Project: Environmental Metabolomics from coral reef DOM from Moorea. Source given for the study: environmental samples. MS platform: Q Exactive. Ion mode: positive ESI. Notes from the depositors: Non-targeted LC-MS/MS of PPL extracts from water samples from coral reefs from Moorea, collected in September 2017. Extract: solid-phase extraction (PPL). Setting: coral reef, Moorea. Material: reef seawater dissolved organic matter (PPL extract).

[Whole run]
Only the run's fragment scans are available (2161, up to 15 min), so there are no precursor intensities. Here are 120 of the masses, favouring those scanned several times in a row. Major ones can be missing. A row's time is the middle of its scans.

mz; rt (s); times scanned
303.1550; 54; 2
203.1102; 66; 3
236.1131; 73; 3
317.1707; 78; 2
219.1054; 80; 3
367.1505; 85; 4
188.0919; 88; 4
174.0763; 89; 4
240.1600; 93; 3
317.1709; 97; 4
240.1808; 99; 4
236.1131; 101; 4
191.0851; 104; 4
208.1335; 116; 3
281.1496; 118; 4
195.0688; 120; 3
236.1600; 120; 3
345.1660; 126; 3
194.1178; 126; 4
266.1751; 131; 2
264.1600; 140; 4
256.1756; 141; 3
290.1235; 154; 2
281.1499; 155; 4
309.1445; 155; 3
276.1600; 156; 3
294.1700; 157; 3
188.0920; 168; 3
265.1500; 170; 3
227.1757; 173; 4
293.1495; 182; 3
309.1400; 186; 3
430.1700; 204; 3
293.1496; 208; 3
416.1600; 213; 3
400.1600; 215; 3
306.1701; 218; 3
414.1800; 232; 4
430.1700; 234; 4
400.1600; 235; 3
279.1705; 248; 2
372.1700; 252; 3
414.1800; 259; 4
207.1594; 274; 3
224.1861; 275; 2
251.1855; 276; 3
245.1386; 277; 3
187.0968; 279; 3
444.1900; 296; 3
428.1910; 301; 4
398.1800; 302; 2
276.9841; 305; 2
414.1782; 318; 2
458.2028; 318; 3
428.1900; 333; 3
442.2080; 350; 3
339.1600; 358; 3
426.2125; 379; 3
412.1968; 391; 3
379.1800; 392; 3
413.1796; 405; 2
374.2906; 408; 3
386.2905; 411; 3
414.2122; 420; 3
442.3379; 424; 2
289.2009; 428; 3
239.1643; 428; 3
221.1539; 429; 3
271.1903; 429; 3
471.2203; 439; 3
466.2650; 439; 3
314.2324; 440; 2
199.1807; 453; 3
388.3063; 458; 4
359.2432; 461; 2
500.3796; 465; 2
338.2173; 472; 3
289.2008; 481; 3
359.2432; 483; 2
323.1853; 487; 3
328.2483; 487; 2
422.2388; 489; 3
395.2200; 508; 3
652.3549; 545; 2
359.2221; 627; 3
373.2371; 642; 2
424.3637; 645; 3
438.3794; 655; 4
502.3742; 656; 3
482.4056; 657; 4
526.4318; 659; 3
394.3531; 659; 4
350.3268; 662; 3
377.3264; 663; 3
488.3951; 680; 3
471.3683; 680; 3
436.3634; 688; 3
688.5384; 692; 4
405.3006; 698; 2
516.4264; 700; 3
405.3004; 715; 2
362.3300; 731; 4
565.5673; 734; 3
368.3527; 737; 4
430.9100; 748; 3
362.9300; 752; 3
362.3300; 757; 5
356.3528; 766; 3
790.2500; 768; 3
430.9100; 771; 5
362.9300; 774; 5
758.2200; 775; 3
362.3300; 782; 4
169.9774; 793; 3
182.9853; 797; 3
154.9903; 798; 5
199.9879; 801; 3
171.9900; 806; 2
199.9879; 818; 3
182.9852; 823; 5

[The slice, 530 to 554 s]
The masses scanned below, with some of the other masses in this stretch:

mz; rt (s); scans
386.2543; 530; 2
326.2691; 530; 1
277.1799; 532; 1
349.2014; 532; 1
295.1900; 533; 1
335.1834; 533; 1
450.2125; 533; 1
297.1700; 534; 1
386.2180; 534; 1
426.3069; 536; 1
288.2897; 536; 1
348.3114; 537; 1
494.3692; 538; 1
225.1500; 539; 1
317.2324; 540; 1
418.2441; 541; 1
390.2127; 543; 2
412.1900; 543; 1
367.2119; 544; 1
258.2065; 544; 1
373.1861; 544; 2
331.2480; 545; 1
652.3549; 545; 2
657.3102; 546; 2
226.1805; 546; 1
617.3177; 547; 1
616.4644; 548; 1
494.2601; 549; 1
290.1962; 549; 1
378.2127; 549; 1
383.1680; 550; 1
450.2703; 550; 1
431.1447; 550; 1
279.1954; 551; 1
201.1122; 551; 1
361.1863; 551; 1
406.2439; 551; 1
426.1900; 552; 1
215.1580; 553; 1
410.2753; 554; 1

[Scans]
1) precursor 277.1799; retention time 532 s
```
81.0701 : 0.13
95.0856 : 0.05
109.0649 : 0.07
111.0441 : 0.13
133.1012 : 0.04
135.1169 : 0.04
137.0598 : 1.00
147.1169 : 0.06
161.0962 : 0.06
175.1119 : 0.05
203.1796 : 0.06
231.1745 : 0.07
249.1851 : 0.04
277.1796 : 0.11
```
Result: Composition C17H25O3+; not identified further.
Annotated peaks: m/z 277.1796 precursor; m/z 231.1745 C16H23O+ (CH2O2 lost); m/z 203.1796 C15H23+ (C2H2O3 lost); m/z 175.1119 C12H15O+ (C5H10O2 lost); m/z 161.0962 C11H13O+ (C6H12O2 lost); m/z 147.1169 C11H15+ (C6H10O3 lost); m/z 137.0598 C8H9O2+ (C9H16O lost); m/z 111.0441 C6H7O2+ (C11H18O lost); m/z 109.0649 C7H9O+ (C10H16O2 lost); m/z 95.0856 C7H11+ (C10H14O3 lost); m/z 81.0701 C6H9+ (C11H16O3 lost)

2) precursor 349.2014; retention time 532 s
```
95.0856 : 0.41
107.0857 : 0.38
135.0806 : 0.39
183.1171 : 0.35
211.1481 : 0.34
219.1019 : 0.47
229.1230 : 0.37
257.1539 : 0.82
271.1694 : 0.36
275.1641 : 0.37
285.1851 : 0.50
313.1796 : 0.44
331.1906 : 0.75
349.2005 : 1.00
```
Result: Composition C20H29O5+; not identified further.
Annotated peaks: m/z 349.2005 precursor; m/z 331.1906 C20H27O4+ (H2O lost); m/z 313.1796 C20H25O3+ (2 H2O lost); m/z 285.1851 C19H25O2+ (CH2O2 + H2O lost); m/z 275.1641 C17H23O3+ (C3H6O2 lost); m/z 271.1694 C18H23O2+ (C2H6O3 lost); m/z 257.1539 C17H21O2+ (C3H8O3 lost); m/z 229.1230 C15H17O2+ (C5H12O3 lost); m/z 219.1019 C13H15O3+ (C7H14O2 lost); m/z 211.1481 C16H19+ (C4H10O5 lost); m/z 183.1171 C14H15+ (C6H14O5 lost); m/z 135.0806 C9H11O+; m/z 107.0857 C8H11+; m/z 95.0856 C7H11+

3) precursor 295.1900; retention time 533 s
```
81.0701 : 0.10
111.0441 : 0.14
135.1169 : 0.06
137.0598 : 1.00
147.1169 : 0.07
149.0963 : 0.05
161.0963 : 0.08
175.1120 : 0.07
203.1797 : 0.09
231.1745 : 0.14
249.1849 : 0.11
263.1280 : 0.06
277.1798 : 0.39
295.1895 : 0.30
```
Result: Composition C17H27O4+; not identified further.
Annotated peaks: m/z 295.1895 precursor; m/z 277.1798 C17H25O3+ (H2O lost); m/z 249.1849 C16H25O2+ (CH2O2 lost); m/z 231.1745 C16H23O+ (CH2O2 + H2O lost); m/z 203.1797 C15H23+ (C2H4O4 lost); m/z 175.1120 C12H15O+ (C5H12O3 lost); m/z 161.0963 C11H13O+ (C6H14O3 lost); m/z 149.0963 C10H13O+ (C7H14O3 lost); m/z 147.1169 C11H15+ (C6H12O4 lost); m/z 137.0598 C8H9O2+ (C9H18O2 lost); m/z 135.1169 C10H15+ (C7H12O4 lost); m/z 111.0441 C6H7O2+ (C11H20O2 lost); m/z 81.0701 C6H9+

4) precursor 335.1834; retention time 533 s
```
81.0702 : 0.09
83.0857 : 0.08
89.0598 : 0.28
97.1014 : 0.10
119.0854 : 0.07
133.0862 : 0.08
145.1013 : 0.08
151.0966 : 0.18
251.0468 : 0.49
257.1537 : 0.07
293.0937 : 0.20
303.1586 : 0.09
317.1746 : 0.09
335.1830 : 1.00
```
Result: Ion C17H28NaO5+, likely [M+Na]+ of C17H28O5; structure open. This ion alone may not settle the call.
Annotated peaks: m/z 335.1830 precursor; m/z 257.1537 C17H21O2+; m/z 151.0966 C6H15O4+ (C11H13NaO lost); m/z 145.1013 C11H13+; m/z 119.0854 C9H11+; m/z 97.1014 C7H13+; m/z 83.0857 C6H11+; m/z 81.0702 C6H9+

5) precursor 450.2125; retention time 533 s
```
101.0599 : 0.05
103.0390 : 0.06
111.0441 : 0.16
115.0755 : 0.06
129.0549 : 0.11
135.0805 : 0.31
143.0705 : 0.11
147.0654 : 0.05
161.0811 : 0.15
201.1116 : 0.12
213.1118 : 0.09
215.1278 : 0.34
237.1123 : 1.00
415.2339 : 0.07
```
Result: Ion C23H32NO8+, likely [M+NH4]+ of C23H28O8; structure open. Class: Benzene and substituted derivatives.
Annotated peaks: m/z 237.1123 C13H17O4+; m/z 215.1278 C11H19O4+; m/z 213.1118 C11H17O4+; m/z 201.1116 C10H17O4+; m/z 161.0811 C7H13O4+; m/z 147.0654 C6H11O4+; m/z 143.0705 C7H11O3+; m/z 135.0805 C9H11O+; m/z 129.0549 C6H9O3+; m/z 115.0755 C6H11O2+; m/z 111.0441 C6H7O2+; m/z 103.0390 C4H7O3+; m/z 101.0599 C5H9O2+

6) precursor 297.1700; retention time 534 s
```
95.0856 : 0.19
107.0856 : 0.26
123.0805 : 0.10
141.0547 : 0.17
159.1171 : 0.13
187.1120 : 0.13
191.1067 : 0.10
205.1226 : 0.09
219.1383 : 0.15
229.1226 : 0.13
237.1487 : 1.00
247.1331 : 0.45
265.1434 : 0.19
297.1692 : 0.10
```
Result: Composition C16H25O5+; not identified further.
Annotated peaks: m/z 297.1692 precursor; m/z 265.1434 C15H21O4+ (CH4O lost); m/z 247.1331 C15H19O3+; m/z 237.1487 C14H21O3+ (C2H4O2 lost); m/z 229.1226 C15H17O2+; m/z 219.1383 C14H19O2+ (C2H6O3 lost); m/z 205.1226 C13H17O2+ (C3H8O3 lost); m/z 191.1067 C12H15O2+ (C4H10O3 lost); m/z 187.1120 C13H15O+; m/z 159.1171 C12H15+ (C4H10O5 lost); m/z 141.0547 C7H9O3+ (C9H16O2 lost); m/z 123.0805 C8H11O+ (C8H14O4 lost); m/z 107.0856 C8H11+ (C8H14O5 lost); m/z 95.0856 C7H11+

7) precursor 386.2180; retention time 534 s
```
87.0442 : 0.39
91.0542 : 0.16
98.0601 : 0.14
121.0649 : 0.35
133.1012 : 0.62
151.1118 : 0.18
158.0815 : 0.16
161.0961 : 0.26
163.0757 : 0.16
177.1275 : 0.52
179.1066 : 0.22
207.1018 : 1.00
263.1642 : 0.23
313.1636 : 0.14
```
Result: Composition C19H32NO7+; not identified further.
Annotated peaks: m/z 263.1642 C16H23O3+ (C3H9NO4 lost); m/z 207.1018 C12H15O3+ (C7H17NO4 lost); m/z 179.1066 C11H15O2+; m/z 177.1275 C12H17O+; m/z 163.0757 C10H11O2+; m/z 161.0961 C11H13O+; m/z 158.0815 C7H12NO3+; m/z 151.1118 C10H15O+; m/z 133.1012 C10H13+; m/z 121.0649 C8H9O+; m/z 98.0601 C5H8NO+; m/z 91.0542 C7H7+; m/z 87.0442 C4H7O2+

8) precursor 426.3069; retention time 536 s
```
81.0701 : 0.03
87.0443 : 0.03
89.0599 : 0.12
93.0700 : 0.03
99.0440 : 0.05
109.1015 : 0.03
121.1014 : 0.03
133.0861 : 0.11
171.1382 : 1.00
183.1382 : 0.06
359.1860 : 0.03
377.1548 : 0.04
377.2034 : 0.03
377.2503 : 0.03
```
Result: Ion C20H44NO8+, likely [M+NH4]+ of C20H40O8; structure open.
Annotated peaks: m/z 183.1382 C11H19O2+; m/z 171.1382 C10H19O2+; m/z 133.0861 C6H13O3+; m/z 99.0440 C5H7O2+; m/z 89.0599 C4H9O2+

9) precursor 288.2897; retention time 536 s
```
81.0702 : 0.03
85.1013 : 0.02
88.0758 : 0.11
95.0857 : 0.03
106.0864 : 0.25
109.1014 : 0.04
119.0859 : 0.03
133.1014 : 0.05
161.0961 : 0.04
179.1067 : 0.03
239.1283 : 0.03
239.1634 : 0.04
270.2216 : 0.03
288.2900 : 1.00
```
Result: Composition C17H38NO2+; not identified further.
Annotated peaks: m/z 288.2900 precursor; m/z 109.1014 C8H13+; m/z 106.0864 C4H12NO2+ (C13H26 lost); m/z 95.0857 C7H11+; m/z 88.0758 C4H10NO+; m/z 85.1013 C6H13+; m/z 81.0702 C6H9+

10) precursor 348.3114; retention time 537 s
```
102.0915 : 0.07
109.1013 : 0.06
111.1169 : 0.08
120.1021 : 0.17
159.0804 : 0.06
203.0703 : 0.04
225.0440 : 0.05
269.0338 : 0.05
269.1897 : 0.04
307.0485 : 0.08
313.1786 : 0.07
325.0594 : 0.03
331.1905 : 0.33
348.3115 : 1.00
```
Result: Ion C19H42NO4+, likely [M]+ of C19H42NO4; structure open.

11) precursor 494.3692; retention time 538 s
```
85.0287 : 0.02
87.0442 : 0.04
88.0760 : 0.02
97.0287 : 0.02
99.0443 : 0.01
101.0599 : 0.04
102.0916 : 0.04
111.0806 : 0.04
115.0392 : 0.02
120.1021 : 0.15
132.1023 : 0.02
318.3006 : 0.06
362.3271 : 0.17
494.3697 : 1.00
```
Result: Ranked ion formulas (unconfirmed): C25H52NO8+ 0.84. Under C25H52NO8+: peaks explained: 362.3271 C20H44NO4+, 318.3006 C18H40NO3+, 115.0392 C5H7O3+, 111.0806 C7H11O+, 101.0599 C5H9O2+, 99.0443 C5H7O2+, 97.0287 C5H5O2+, 87.0442 C4H7O2+, 85.0287 C4H5O2+. Losses from the precursor: C5H8O4 to 362.3271.

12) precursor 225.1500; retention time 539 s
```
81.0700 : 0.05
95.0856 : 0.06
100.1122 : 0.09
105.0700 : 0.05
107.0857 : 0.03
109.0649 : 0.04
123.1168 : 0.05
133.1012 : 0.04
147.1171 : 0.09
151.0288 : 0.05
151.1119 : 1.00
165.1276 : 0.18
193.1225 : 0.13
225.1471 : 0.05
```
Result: By mass alone: 165.1276 C11H17O+, 151.1119 C10H15O+, 147.1171 C11H15+, 123.1168 C9H15+, 95.0856 C7H11+, 81.0700 C6H9+.

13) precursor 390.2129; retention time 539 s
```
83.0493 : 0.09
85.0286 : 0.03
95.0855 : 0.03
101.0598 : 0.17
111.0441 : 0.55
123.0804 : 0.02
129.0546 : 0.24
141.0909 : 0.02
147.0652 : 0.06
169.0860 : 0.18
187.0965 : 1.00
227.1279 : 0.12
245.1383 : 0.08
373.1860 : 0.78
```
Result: Composition C18H32NO8+; not identified further. Class: Carboxylic acids and derivatives.
Annotated peaks: m/z 373.1860 C18H29O8+ (NH3 lost); m/z 245.1383 C12H21O5+ (C6H11NO3 lost); m/z 227.1279 C12H19O4+ (C6H13NO4 lost); m/z 187.0965 C9H15O4+; m/z 169.0860 C9H13O3+; m/z 147.0652 C6H11O4+; m/z 129.0546 C6H9O3+; m/z 111.0441 C6H7O2+; m/z 101.0598 C5H9O2+; m/z 83.0493 C5H7O+

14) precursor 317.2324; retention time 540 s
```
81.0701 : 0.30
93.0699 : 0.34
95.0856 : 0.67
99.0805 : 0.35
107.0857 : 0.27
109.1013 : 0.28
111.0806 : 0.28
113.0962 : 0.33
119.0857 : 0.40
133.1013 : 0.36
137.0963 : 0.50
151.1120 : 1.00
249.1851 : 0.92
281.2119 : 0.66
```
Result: Ion C17H33O5+, likely [M+H]+ of C17H32O5; structure open.
Annotated peaks: m/z 281.2119 C17H29O3+ (2 H2O lost); m/z 249.1851 C16H25O2+; m/z 151.1120 C10H15O+; m/z 137.0963 C9H13O+; m/z 133.1013 C10H13+; m/z 119.0857 C9H11+; m/z 113.0962 C7H13O+; m/z 111.0806 C7H11O+; m/z 109.1013 C8H13+; m/z 107.0857 C8H11+; m/z 99.0805 C6H11O+; m/z 95.0856 C7H11+; m/z 93.0699 C7H9+; m/z 81.0701 C6H9+

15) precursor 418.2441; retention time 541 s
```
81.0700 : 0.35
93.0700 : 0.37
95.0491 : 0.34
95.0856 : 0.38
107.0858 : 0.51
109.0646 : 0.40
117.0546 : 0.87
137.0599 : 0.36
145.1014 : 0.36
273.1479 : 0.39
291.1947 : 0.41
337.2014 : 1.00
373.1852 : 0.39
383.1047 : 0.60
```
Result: Ion C20H36NO8+, likely [M+NH4]+ of C20H32O8; structure open. A better scan would help confirm this.
Annotated peaks: m/z 373.1852 C18H29O8+ (C2H7N lost); m/z 337.2014 C19H29O5+; m/z 273.1479 C17H21O3+; m/z 145.1014 C11H13+; m/z 137.0599 C8H9O2+; m/z 117.0546 C5H9O3+; m/z 109.0646 C7H9O+; m/z 107.0858 C8H11+; m/z 95.0856 C7H11+; m/z 95.0491 C6H7O+; m/z 93.0700 C7H9+; m/z 81.0700 C6H9+

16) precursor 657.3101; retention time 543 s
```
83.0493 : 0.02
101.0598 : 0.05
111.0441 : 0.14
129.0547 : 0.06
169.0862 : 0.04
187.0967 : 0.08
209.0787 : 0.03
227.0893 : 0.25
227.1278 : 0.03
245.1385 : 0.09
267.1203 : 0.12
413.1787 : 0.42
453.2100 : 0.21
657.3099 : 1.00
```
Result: Ion C30H50NaO14+, likely [M+Na]+ of C30H50O14; structure open. Class: Carboxylic acids and derivatives.
Annotated peaks: m/z 657.3099 precursor; m/z 453.2100 C21H34NaO9+; m/z 413.1787 C18H30NaO9+; m/z 267.1203 C12H20NaO5+; m/z 245.1385 C12H21O5+; m/z 227.1278 C12H19O4+; m/z 227.0893 C9H16NaO5+; m/z 209.0787 C9H14NaO4+; m/z 187.0967 C9H15O4+; m/z 169.0862 C9H13O3+; m/z 129.0547 C6H9O3+; m/z 111.0441 C6H7O2+; m/z 101.0598 C5H9O2+; m/z 83.0493 C5H7O+

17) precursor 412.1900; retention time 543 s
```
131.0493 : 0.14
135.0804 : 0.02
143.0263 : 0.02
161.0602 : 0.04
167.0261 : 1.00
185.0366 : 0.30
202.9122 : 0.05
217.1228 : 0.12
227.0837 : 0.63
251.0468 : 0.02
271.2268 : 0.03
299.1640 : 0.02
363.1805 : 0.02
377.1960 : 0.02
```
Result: Ion C21H31ClNO5+, likely [M+NH4]+ of C21H27ClO5; structure open.
Chance of each structure for C21H27ClO5 [M+NH4]+: CC(C)(c1ccc(OCC(O)CO)cc1)c1ccc(OCC(O)CCl)cc1, p=0.21; not listed, p=0.79
Annotated peaks: m/z 227.0837 C12H16ClO2+ (C9H15NO3 lost); m/z 217.1228 C14H17O2+ (C7H14ClNO3 lost); m/z 185.0366 C9H10ClO2+; m/z 167.0261 C9H8ClO+; m/z 131.0493 C9H7O+

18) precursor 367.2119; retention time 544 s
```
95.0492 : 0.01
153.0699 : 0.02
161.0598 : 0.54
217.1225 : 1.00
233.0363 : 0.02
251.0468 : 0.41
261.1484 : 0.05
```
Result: Ion C20H31O6+, likely [M+H]+ of C20H30O6; structure open.
Annotated peaks: m/z 261.1484 C16H21O3+ (C4H10O3 lost); m/z 217.1225 C14H17O2+ (C6H14O4 lost); m/z 161.0598 C10H9O2+

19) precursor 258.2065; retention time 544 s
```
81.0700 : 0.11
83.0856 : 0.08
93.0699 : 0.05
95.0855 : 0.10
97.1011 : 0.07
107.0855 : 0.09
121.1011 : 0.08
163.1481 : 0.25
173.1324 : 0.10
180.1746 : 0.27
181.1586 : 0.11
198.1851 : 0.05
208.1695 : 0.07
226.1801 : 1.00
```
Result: Composition C14H28NO3+; not identified further. Class: Fatty Acyls.
Annotated peaks: m/z 226.1801 C13H24NO2+ (CH4O lost); m/z 208.1695 C13H22NO+; m/z 198.1851 C12H24NO+ (C2H4O2 lost); m/z 181.1586 C12H21O+ (C2H7NO2 lost); m/z 180.1746 C12H22N+ (C2H6O3 lost); m/z 173.1324 C13H17+; m/z 163.1481 C12H19+; m/z 121.1011 C9H13+; m/z 107.0855 C8H11+; m/z 97.1011 C7H13+ (C7H15NO3 lost); m/z 95.0855 C7H11+ (C7H17NO3 lost); m/z 93.0699 C7H9+; m/z 83.0856 C6H11+ (C8H17NO3 lost); m/z 81.0700 C6H9+ (C8H19NO3 lost)

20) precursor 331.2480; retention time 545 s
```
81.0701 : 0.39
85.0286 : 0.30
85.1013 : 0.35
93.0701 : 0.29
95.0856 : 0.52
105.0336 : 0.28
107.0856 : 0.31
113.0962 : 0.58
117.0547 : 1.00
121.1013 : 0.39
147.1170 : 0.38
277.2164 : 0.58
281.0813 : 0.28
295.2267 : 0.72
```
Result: Ion C18H35O5+, likely [M+H]+ of C18H34O5; structure open.
Annotated peaks: m/z 295.2267 C18H31O3+ (2 H2O lost); m/z 277.2164 C18H29O2+ (3 H2O lost); m/z 147.1170 C11H15+; m/z 121.1013 C9H13+; m/z 117.0547 C5H9O3+; m/z 113.0962 C7H13O+; m/z 107.0856 C8H11+; m/z 105.0336 C7H5O+; m/z 95.0856 C7H11+; m/z 93.0701 C7H9+; m/z 85.1013 C6H13+; m/z 85.0286 C4H5O2+; m/z 81.0701 C6H9+

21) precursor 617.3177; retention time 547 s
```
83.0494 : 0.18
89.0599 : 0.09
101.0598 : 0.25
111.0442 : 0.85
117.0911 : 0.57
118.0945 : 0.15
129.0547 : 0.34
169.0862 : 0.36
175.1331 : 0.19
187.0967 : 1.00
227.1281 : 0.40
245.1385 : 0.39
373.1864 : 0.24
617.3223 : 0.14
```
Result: Composition C30H49O13+; not identified further.
Annotated peaks: m/z 617.3223 precursor; m/z 373.1864 C18H29O8+; m/z 245.1385 C12H21O5+; m/z 227.1281 C12H19O4+; m/z 187.0967 C9H15O4+; m/z 175.1331 C9H19O3+; m/z 169.0862 C9H13O3+; m/z 129.0547 C6H9O3+; m/z 117.0911 C6H13O2+; m/z 111.0442 C6H7O2+; m/z 101.0598 C5H9O2+; m/z 89.0599 C4H9O2+; m/z 83.0494 C5H7O+

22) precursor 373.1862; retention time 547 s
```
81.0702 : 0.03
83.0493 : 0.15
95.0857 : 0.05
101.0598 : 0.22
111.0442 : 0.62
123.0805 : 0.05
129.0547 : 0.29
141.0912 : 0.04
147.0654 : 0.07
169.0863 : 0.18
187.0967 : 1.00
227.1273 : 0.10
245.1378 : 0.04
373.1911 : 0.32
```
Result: Composition C18H29O8+; not identified further.
Annotated peaks: m/z 245.1378 C12H21O5+ (C6H8O3 lost); m/z 227.1273 C12H19O4+ (C6H10O4 lost); m/z 187.0967 C9H15O4+ (C9H14O4 lost); m/z 169.0863 C9H13O3+; m/z 147.0654 C6H11O4+; m/z 129.0547 C6H9O3+; m/z 123.0805 C8H11O+; m/z 111.0442 C6H7O2+; m/z 101.0598 C5H9O2+; m/z 95.0857 C7H11+; m/z 83.0493 C5H7O+

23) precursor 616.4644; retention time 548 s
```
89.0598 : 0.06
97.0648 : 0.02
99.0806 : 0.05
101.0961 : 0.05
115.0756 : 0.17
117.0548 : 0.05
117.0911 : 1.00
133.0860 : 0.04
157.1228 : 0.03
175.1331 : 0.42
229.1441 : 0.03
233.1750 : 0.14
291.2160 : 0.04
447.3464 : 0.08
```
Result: [M+NH4]+ of C30H62O11: PPG (10), CC(O)COC(C)COC(C)COC(C)COC(C)COC(C)COC(C)COC(C)COC(C)COC(C)CO, or an isomer much like it. Class: Organooxygen compounds.
Chance of each structure for C30H62O11 [M+NH4]+: PPG (10), CC(O)COC(C)COC(C)COC(C)COC(C)COC(C)COC(C)COC(C)COC(C)COC(C)CO, p=0.47; CC(O)COC(C)COC(C)COC(C)COC(C)COCC(C)OCC(C)OCC(C)OCC(C)OCC(C)O, p=0.10; not listed, p=0.43
Annotated peaks: m/z 233.1750 C12H25O4+; m/z 175.1331 C9H19O3+; m/z 133.0860 C6H13O3+; m/z 117.0911 C6H13O2+; m/z 117.0548 C5H9O3+; m/z 115.0756 C6H11O2+; m/z 101.0961 C6H13O+; m/z 99.0806 C6H11O+; m/z 89.0598 C4H9O2+

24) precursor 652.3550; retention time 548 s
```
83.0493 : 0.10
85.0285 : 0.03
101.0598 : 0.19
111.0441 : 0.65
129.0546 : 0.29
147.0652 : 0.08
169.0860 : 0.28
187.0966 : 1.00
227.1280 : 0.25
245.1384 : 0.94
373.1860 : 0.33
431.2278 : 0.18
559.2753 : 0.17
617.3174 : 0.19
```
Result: Appears at about the same time as scan 16, and the two masses fit one molecule, C30H50O14, as [M+Na]+ there and [M+NH4]+ here. So this ion is probably C30H54NO14+.
Annotated peaks: m/z 617.3174 C30H49O13+ (H2O + NH3 lost); m/z 559.2753 C27H43O12+; m/z 431.2278 C21H35O9+; m/z 373.1860 C18H29O8+; m/z 245.1384 C12H21O5+; m/z 227.1280 C12H19O4+; m/z 187.0966 C9H15O4+; m/z 169.0860 C9H13O3+; m/z 147.0652 C6H11O4+; m/z 129.0546 C6H9O3+; m/z 111.0441 C6H7O2+; m/z 101.0598 C5H9O2+; m/z 83.0493 C5H7O+

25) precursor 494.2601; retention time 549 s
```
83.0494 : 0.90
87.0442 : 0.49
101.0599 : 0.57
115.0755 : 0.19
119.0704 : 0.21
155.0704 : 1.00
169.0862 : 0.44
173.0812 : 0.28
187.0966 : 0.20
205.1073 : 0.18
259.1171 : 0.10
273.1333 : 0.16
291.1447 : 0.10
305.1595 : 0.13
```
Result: Ion C22H40NO11+, likely [M+NH4]+ of C22H36O11; structure open. Class: Carboxylic acids and derivatives.
Annotated peaks: m/z 305.1595 C14H25O7+ (C8H15NO4 lost); m/z 291.1447 C13H23O7+; m/z 273.1333 C13H21O6+; m/z 259.1171 C12H19O6+; m/z 205.1073 C9H17O5+; m/z 187.0966 C9H15O4+; m/z 173.0812 C8H13O4+; m/z 169.0862 C9H13O3+; m/z 155.0704 C8H11O3+; m/z 119.0704 C5H11O3+; m/z 115.0755 C6H11O2+; m/z 101.0599 C5H9O2+; m/z 87.0442 C4H7O2+; m/z 83.0494 C5H7O+

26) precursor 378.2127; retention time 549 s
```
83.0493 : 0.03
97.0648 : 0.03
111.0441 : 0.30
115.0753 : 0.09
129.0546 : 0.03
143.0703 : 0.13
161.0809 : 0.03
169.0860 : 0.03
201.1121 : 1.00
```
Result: Ion C17H32NO8+, likely [M+NH4]+ of C17H28O8; structure open.
Annotated peaks: m/z 201.1121 C10H17O4+ (C7H15NO4 lost); m/z 143.0703 C7H11O3+; m/z 115.0753 C6H11O2+; m/z 111.0441 C6H7O2+

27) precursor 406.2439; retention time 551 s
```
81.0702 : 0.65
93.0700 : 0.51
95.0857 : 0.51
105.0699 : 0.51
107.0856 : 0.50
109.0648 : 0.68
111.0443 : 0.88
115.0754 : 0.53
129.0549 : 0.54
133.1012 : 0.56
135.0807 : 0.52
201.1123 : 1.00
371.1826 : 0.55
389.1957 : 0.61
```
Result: Ion C19H36NO8+, likely [M+NH4]+ of C19H32O8; structure open.
Annotated peaks: m/z 201.1123 C10H17O4+; m/z 135.0807 C9H11O+; m/z 133.1012 C10H13+; m/z 129.0549 C6H9O3+; m/z 115.0754 C6H11O2+; m/z 111.0443 C6H7O2+; m/z 109.0648 C7H9O+; m/z 107.0856 C8H11+; m/z 105.0699 C8H9+; m/z 95.0857 C7H11+; m/z 93.0700 C7H9+; m/z 81.0702 C6H9+

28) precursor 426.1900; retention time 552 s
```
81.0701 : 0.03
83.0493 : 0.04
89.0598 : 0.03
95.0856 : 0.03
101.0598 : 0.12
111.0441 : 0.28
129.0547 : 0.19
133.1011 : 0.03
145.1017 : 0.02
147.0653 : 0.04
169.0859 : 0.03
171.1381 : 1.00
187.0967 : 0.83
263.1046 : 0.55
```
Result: Ion C18H33ClNO8+, likely [M+NH4]+ of C18H29ClO8; structure open. This ion alone may not settle the call.
Annotated peaks: m/z 263.1046 C12H20ClO4+ (C6H13NO4 lost); m/z 187.0967 C9H15O4+; m/z 171.1381 C10H19O2+; m/z 147.0653 C6H11O4+; m/z 129.0547 C6H9O3+; m/z 111.0441 C6H7O2+; m/z 101.0598 C5H9O2+; m/z 83.0493 C5H7O+

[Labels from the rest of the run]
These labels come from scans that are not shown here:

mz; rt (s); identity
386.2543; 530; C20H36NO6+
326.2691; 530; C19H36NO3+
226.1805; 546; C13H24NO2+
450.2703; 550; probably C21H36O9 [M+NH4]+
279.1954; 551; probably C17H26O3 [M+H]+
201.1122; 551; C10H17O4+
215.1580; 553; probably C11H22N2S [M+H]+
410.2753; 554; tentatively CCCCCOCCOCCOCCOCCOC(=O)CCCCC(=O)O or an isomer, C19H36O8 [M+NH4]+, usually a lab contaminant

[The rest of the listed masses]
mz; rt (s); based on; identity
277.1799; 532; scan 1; C17H25O3+
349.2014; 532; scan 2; C20H29O5+
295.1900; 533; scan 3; C17H27O4+
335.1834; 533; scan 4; probably C17H28O5 [M+Na]+
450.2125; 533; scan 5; probably C23H28O8 [M+NH4]+
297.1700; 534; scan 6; C16H25O5+
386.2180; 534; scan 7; C19H32NO7+
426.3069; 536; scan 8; probably C20H40O8 [M+NH4]+
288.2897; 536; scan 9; C17H38NO2+
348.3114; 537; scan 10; probably C19H42NO4 [M]+
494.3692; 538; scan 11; unknown
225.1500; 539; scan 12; unknown
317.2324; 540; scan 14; probably C17H32O5 [M+H]+
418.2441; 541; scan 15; probably C20H32O8 [M+NH4]+
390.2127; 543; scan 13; C18H32NO8+
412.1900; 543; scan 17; probably C21H27ClO5 [M+NH4]+
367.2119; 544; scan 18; probably C20H30O6 [M+H]+
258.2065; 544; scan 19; C14H28NO3+
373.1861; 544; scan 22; C18H29O8+
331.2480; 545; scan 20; probably C18H34O5 [M+H]+
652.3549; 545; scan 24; probably C30H50O14 [M+NH4]+
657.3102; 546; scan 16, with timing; probably [M+Na]+ of the molecule that gives 652.3549 (C30H50O14)
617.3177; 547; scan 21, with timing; probably [M+H-H2O]+ of the molecule that gives 652.3549 (C30H50O14)
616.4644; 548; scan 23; PPG (10) or an isomer, C30H62O11 [M+NH4]+, usually a lab contaminant
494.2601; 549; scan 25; probably C22H36O11 [M+NH4]+
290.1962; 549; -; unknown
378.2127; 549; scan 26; probably C17H28O8 [M+NH4]+
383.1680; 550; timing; probably [M+Na]+ of the molecule that gives 378.2127 (C17H28O8)
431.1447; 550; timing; probably [M+Na]+ of the molecule that gives 426.1900 (C18H29ClO8)
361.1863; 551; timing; probably [M+H]+ of the molecule that gives 378.2127 (C17H28O8)
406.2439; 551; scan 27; probably C19H32O8 [M+NH4]+
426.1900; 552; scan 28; probably C18H29ClO8 [M+NH4]+

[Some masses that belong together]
- At 545 s, 3 masses probably come from one molecule, C30H50O14: 652.3549 [M+NH4]+, 657.3102 [M+Na]+ and 617.3177 [M+H-H2O]+.
- At 549 s, 3 masses probably come from one molecule, C17H28O8: 378.2127 [M+NH4]+, 361.1863 [M+H]+ and 383.1680 [M+Na]+.
- At 552 s, 2 masses probably come from one molecule, C18H29ClO8: 426.1900 [M+NH4]+ and 431.1447 [M+Na]+.